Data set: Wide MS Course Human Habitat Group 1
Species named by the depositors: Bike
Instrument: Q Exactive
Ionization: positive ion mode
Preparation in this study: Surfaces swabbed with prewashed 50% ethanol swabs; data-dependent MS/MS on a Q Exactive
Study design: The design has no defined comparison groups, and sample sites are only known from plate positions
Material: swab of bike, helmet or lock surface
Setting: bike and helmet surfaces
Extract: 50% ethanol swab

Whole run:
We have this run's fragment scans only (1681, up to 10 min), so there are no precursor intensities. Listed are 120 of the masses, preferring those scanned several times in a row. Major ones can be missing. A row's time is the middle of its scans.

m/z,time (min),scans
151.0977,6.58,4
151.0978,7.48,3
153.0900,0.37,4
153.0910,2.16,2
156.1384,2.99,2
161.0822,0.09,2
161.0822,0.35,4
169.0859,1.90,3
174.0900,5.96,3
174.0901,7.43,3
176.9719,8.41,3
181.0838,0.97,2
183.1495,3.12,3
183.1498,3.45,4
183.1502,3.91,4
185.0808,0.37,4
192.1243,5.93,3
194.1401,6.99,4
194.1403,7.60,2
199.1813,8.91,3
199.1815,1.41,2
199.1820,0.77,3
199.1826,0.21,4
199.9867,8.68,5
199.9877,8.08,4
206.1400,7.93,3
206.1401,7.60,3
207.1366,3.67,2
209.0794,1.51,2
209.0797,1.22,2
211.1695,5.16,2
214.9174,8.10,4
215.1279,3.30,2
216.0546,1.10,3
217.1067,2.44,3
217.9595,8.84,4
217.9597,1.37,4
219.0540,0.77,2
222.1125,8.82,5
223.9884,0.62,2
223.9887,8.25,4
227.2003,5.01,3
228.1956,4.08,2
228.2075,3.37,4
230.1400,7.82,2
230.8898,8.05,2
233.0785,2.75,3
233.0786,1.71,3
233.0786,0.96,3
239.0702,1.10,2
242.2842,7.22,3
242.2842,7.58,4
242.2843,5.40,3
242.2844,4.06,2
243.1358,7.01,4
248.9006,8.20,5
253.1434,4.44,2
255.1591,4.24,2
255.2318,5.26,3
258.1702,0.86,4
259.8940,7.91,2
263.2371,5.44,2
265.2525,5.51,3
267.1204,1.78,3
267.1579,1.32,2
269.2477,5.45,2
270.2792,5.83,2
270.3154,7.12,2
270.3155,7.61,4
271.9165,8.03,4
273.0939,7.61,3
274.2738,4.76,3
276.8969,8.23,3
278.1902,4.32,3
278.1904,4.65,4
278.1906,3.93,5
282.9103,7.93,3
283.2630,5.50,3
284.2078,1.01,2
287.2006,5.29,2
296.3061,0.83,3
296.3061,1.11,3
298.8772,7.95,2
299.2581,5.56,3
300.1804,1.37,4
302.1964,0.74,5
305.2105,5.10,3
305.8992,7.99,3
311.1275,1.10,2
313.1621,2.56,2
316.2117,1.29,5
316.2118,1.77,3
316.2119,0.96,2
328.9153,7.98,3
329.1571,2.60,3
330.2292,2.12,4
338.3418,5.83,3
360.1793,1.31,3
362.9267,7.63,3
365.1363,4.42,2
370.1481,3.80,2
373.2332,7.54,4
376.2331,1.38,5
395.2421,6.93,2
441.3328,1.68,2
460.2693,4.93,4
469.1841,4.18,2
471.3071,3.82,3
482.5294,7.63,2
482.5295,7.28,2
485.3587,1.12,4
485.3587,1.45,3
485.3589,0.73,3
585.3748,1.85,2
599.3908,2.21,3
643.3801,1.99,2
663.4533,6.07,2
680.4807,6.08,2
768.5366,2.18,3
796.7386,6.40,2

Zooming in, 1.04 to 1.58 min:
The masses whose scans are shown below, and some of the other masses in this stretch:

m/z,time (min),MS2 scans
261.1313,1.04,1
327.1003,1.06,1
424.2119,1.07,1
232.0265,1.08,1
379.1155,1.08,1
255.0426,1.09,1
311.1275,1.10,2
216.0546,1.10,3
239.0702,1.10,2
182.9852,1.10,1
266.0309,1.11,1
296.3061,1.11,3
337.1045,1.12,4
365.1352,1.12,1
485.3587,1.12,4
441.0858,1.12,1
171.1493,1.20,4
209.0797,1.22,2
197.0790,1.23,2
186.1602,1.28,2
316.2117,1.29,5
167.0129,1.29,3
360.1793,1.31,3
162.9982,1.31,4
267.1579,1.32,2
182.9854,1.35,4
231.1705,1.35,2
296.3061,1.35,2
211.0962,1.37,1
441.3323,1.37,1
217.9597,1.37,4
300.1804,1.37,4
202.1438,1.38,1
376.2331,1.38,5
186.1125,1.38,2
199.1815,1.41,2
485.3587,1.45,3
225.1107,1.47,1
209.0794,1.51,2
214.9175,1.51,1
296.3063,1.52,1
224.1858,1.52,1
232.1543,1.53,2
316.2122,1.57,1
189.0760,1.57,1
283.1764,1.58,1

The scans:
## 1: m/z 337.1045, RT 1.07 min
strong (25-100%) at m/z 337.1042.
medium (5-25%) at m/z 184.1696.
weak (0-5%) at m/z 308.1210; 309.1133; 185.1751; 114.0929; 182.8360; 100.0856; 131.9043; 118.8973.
Composition C18H18NaO5+; not identified further. Another ion of the same compound would help confirm this.

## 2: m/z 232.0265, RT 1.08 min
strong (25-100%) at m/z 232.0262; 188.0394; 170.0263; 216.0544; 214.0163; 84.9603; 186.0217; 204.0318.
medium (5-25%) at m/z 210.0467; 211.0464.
Neutral losses: H2O to 214.0163, CO to 204.0318, CH2O2 to 186.0217.

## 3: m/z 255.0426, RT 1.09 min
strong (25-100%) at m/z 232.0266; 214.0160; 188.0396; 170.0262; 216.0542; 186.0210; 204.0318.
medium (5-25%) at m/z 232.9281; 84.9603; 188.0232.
Likely iron adduct ion: FeC10H14N3Na+. Confidence 0.79.

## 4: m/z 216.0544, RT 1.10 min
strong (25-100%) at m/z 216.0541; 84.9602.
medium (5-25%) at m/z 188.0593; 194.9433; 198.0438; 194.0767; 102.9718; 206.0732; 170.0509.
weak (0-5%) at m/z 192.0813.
Likely calcium adduct ion: CaC8H13N2ONa+. Confidence 0.62.

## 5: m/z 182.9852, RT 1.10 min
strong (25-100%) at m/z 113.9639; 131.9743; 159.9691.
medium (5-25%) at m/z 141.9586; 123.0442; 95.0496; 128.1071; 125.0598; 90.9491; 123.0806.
Likely iron adduct ion: FeC5H7N2O2+. A better scan would help confirm this. Confidence 0.92.

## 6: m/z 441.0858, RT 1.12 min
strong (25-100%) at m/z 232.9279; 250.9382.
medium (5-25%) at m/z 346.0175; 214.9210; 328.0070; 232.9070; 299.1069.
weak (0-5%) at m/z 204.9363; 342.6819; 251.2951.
Reads as inorganic or metal-containing ion. Confidence 0.80.

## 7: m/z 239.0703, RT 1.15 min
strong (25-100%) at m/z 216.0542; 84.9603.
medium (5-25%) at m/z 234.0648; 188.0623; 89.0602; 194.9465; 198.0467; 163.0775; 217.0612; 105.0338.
Likely calcium adduct ion: CaC9H15N2O3+. Confidence 0.63.

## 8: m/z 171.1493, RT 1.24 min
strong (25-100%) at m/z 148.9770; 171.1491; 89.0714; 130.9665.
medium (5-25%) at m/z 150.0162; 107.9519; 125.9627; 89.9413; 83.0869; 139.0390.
Ion formula probably C9H19N2O+. Much of the strong signal is not assigned to this ion.

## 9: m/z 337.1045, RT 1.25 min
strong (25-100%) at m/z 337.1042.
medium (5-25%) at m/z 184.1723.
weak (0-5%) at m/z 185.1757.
Composition C18H18NaO5+; not identified further. Another ion of the same compound would help confirm this.

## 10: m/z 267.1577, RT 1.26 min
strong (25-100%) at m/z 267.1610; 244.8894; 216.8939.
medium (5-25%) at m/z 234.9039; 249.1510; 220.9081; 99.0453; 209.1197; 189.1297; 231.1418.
Ion formula probably C15H23O4+. The call may need more than this one scan.

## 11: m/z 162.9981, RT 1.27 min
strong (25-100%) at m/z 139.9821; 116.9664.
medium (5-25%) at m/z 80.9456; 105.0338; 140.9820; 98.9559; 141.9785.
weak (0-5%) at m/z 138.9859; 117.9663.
Reads as inorganic or metal-containing ion. Confidence 0.80.

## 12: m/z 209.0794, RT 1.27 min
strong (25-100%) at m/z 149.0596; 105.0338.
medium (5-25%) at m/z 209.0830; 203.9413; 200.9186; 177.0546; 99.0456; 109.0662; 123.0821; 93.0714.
Ion formula probably C9H14NaO4+. The call may need more than this one scan. Confidence 0.75.
Peak formulas, by exact mass:
- m/z 105.0338 C7H5O+
- m/z 149.0596 C9H9O2+

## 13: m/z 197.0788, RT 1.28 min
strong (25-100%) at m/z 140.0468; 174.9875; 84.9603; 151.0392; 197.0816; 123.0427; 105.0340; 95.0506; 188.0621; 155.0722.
Ion formula probably C8H14NaO4+. Much of the strong signal is not assigned to this ion.

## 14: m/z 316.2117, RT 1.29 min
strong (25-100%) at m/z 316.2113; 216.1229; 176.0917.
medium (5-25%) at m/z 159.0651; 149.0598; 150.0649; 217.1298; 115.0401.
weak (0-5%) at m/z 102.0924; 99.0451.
[M+H]+ of C16H29NO5; a weak lead is COC(=O)CCC(=O)OCCN1C(C)(C)CC(O)CC1(C)C or something close to it. Confidence 0.52.
Peak formulas, by exact mass:
- m/z 102.0924 C5H12NO+
- m/z 115.0401 C5H7O3+
- m/z 149.0598 C9H9O2+
- m/z 159.0651 C7H11O4+ (loss of C9H19NO)
- m/z 176.0917 C7H14NO4+ (loss of C9H16O)
- m/z 216.1229 C10H18NO4+ (loss of C6H12O)
- m/z 316.2113 C16H30NO5+ precursor
Ranked candidates for C16H29NO5 [M+H]+:
- 41% COC(=O)CCC(=O)OCCN1C(C)(C)CC(O)CC1(C)C
- 7% C=C(CC(=O)OC)OOCCN1C(C)(C)CC(O)CC1(C)C
- 5% COC(=O)CCC(=O)OCCN1C(C)(C)CCC(O)C1(C)C
- 47% not listed

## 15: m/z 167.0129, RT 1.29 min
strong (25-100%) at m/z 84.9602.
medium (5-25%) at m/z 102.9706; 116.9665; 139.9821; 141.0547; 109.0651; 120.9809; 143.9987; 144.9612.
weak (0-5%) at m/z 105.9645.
Reads as inorganic or metal-containing ion. Confidence 0.80.

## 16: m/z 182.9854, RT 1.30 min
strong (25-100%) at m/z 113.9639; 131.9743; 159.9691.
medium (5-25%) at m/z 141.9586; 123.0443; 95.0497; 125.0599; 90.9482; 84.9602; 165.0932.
Likely iron adduct ion: FeC5H7N2O2+. A better scan would help confirm this. Confidence 0.92.

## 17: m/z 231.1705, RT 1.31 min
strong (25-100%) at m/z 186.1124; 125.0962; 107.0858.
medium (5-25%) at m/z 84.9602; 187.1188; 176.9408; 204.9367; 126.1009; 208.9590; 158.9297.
Ion formula probably C11H23N2O3+. Confidence 0.83.
Peak formulas, by exact mass:
- m/z 107.0858 C8H11+
- m/z 125.0962 C8H13O+ (loss of C3H10N2O2)
- m/z 186.1124 C9H16NO3+ (loss of C2H7N)

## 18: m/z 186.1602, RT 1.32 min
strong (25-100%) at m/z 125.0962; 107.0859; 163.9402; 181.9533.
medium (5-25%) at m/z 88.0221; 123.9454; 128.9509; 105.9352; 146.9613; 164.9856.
By mass alone: 125.0962 C8H13O+.

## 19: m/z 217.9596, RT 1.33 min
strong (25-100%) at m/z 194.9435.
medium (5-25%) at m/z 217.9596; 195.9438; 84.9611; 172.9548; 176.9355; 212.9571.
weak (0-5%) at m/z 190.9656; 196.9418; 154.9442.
Reads as inorganic or metal-containing ion. Confidence 0.80.

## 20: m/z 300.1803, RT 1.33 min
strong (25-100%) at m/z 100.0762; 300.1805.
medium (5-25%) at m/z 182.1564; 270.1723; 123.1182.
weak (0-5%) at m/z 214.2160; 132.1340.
Tentative formulas, best first: C15H26NO5+ 0.24. By mass alone: 100.0762 C5H10NO+.

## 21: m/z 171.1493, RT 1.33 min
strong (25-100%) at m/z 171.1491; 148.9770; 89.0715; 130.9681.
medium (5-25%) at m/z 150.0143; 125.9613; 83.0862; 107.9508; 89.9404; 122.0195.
Ion formula probably C9H19N2O+. Much of the strong signal is not assigned to this ion.

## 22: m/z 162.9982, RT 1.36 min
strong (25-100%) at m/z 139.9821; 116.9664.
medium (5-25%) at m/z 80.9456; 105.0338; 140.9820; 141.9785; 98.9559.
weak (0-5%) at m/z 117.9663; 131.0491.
Reads as inorganic or metal-containing ion. Confidence 0.80.

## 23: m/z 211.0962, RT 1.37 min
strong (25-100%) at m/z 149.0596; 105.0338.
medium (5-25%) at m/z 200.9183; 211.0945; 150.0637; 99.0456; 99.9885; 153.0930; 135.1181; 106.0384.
[M+H]+ of C11H14O4; a weak lead is 2-(2-Hydroxyethoxy)ethyl benzoate, O=C(OCCOCCO)c1ccccc1 or something close to it. Confidence 0.52.
Peak formulas, by exact mass:
- m/z 105.0338 C7H5O+ (loss of C4H10O3)
- m/z 149.0596 C9H9O2+ (loss of C2H6O2)
Ranked candidates for C11H14O4 [M+H]+:
- 43% 2-(2-Hydroxyethoxy)ethyl benzoate, O=C(OCCOCCO)c1ccccc1
- 57% not listed

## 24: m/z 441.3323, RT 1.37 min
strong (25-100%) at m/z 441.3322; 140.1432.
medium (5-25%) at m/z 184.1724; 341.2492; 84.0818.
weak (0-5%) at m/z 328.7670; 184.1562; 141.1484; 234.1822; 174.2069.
Tentative formulas, best first: C24H45N2O5+ 0.17. By mass alone: 140.1432 C9H18N+.

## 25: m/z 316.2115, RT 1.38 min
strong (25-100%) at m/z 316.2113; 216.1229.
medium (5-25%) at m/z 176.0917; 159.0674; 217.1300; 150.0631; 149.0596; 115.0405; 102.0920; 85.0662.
Likely formula C16H29NO5 ([M+H]+, ion C16H30NO5+). A better scan would help confirm this. Confidence 0.92.
Peak formulas, by exact mass:
- m/z 102.0920 C5H12NO+
- m/z 149.0596 C9H9O2+
- m/z 159.0674 C10H9NO+•
- m/z 176.0917 C7H14NO4+ (loss of C9H16O)
- m/z 216.1229 C10H18NO4+ (loss of C6H12O)
- m/z 316.2113 C16H30NO5+ precursor
Ranked candidates for C16H29NO5 [M+H]+:
- 44% COC(=O)CCC(=O)OCCN1C(C)(C)CC(O)CC1(C)C
- 5% C=C(CC(=O)OC)OOCCN1C(C)(C)CC(O)CC1(C)C
- 3% COC(=O)CCC(=O)OCCN1C(C)(C)CCC(O)C1(C)C
- 48% not listed

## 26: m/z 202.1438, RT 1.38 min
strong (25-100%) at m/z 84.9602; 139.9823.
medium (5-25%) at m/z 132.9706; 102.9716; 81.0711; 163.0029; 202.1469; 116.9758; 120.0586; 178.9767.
Composition C10H20NO3+; not identified further. A better scan would help confirm this. Much of the strong signal is not assigned to this ion.

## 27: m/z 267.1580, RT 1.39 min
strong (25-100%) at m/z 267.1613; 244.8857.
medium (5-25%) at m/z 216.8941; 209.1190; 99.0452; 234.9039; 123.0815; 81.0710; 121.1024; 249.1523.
Ion formula probably C15H23O4+. The call may need more than this one scan.

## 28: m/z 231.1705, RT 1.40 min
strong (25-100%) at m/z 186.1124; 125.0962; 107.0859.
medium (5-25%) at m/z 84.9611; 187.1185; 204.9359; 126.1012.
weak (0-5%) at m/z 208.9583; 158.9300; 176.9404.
Ion formula probably C11H23N2O3+. Confidence 0.83.
Peak formulas, by exact mass:
- m/z 107.0859 C8H11+
- m/z 125.0962 C8H13O+ (loss of C3H10N2O2)
- m/z 186.1124 C9H16NO3+ (loss of C2H7N)

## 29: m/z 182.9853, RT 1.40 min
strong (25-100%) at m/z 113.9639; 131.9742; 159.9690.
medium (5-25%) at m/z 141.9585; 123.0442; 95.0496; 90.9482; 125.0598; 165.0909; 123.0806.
Likely iron adduct ion: FeC5H7N2O2+. A better scan would help confirm this. Confidence 0.92.

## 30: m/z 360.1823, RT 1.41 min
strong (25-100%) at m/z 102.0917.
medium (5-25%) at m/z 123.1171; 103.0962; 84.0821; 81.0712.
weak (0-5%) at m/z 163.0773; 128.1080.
By mass alone: 123.1171 C9H15+, 102.0917 C5H12NO+.

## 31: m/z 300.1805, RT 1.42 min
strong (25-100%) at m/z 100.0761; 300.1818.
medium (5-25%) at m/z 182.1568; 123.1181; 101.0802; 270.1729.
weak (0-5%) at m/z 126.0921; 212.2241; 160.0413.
Tentative formulas, best first: C15H26NO5+ 0.36. By mass alone: 100.0761 C5H10NO+.

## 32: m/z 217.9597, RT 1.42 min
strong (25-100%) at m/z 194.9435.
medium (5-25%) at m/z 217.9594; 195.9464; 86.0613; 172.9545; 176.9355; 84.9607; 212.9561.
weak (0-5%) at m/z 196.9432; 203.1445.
Reads as inorganic or metal-containing ion. Confidence 0.80.

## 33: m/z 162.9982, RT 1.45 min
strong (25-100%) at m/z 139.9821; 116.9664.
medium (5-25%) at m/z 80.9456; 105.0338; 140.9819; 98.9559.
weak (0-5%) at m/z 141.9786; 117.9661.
Reads as inorganic or metal-containing ion. Confidence 0.80.

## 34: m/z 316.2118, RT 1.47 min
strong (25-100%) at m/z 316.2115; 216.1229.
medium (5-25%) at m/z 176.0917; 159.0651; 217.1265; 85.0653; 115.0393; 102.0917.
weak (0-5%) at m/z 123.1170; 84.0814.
Tentatively COC(=O)CCC(=O)OCCN1C(C)(C)CC(O)CC1(C)C (C16H29NO5, [M+H]+). Confidence 0.65.
Peak formulas, by exact mass:
- m/z 84.0814 C5H10N+
- m/z 85.0653 C5H9O+
- m/z 102.0917 C5H12NO+
- m/z 115.0393 C5H7O3+
- m/z 123.1170 C9H15+ (loss of C7H15NO5)
- m/z 159.0651 C7H11O4+ (loss of C9H19NO)
- m/z 176.0917 C7H14NO4+ (loss of C9H16O)
- m/z 216.1229 C10H18NO4+ (loss of C6H12O)
- m/z 316.2115 C16H30NO5+ precursor
Ranked candidates for C16H29NO5 [M+H]+:
- 65% COC(=O)CCC(=O)OCCN1C(C)(C)CC(O)CC1(C)C
- 6% C=C(CC(=O)OC)OOCCN1C(C)(C)CC(O)CC1(C)C
- 3% COC(=O)CCC(=O)OCCN1C(C)(C)CCC(O)C1(C)C
- 26% not listed

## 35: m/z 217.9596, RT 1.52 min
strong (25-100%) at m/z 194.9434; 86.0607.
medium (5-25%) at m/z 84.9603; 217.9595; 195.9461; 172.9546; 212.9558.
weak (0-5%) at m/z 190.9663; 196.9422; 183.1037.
Reads as inorganic or metal-containing ion. Confidence 0.80.

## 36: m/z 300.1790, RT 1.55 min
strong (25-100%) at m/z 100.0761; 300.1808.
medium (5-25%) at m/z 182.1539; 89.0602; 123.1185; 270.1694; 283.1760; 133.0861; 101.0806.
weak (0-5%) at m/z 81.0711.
By mass alone: 133.0861 C6H13O3+, 100.0761 C5H10NO+, 89.0602 C4H9O2+.

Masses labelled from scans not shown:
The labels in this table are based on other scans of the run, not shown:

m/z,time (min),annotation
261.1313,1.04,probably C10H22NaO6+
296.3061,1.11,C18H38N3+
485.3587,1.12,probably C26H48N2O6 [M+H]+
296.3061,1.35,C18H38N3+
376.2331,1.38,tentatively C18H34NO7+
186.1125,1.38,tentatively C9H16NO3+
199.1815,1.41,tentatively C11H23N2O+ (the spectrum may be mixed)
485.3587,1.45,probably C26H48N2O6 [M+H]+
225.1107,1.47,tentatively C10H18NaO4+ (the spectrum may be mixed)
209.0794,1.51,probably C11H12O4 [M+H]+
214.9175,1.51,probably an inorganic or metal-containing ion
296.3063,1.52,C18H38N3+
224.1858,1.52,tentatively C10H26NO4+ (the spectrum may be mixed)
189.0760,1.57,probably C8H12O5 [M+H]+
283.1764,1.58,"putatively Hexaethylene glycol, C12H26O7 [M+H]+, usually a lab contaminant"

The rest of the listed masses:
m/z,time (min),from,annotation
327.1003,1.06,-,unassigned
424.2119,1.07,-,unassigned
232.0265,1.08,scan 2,unassigned
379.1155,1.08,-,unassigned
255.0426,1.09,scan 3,probably an iron adduct ion
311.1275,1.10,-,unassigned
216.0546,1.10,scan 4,probably a calcium adduct ion
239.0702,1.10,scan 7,probably a calcium adduct ion
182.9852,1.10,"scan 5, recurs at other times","probably an iron adduct ion (perhaps background, or a peak's tail)"
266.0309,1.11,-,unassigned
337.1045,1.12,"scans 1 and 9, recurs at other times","probably C18H18NaO5+ (perhaps background, or a peak's tail)"
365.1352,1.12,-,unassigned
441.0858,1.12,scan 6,probably an inorganic or metal-containing ion
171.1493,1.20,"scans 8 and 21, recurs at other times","tentatively C9H19N2O+ (the spectrum may be mixed) (perhaps background, or a peak's tail)"
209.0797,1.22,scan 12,tentatively C9H14NaO4+
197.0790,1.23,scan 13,tentatively C8H14NaO4+ (the spectrum may be mixed)
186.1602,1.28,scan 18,unassigned
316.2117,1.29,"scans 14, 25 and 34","tentatively COC(=O)CCC(=O)OCCN1C(C)(C)CC(O)CC1(C)C or an isomer, C16H29NO5 [M+H]+, usually a lab contaminant"
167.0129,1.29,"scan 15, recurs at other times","probably an inorganic or metal-containing ion (perhaps background, or a peak's tail)"
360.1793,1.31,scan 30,unassigned
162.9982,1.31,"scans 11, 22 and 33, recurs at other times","probably an inorganic or metal-containing ion (perhaps background, or a peak's tail)"
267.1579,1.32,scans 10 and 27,tentatively C15H23O4+
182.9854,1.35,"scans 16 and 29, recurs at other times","probably an iron adduct ion (perhaps background, or a peak's tail)"
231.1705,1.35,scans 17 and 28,tentatively C11H23N2O3+
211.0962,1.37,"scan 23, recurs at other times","tentatively 2-(2-Hydroxyethoxy)ethyl benzoate or an isomer, C11H14O4 [M+H]+, usually a lab contaminant (perhaps background, or a peak's tail)"
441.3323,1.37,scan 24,unassigned
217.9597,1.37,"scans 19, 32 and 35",probably an inorganic or metal-containing ion
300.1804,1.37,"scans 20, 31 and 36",unassigned
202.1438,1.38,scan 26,probably C10H20NO3+ (the spectrum may be mixed)
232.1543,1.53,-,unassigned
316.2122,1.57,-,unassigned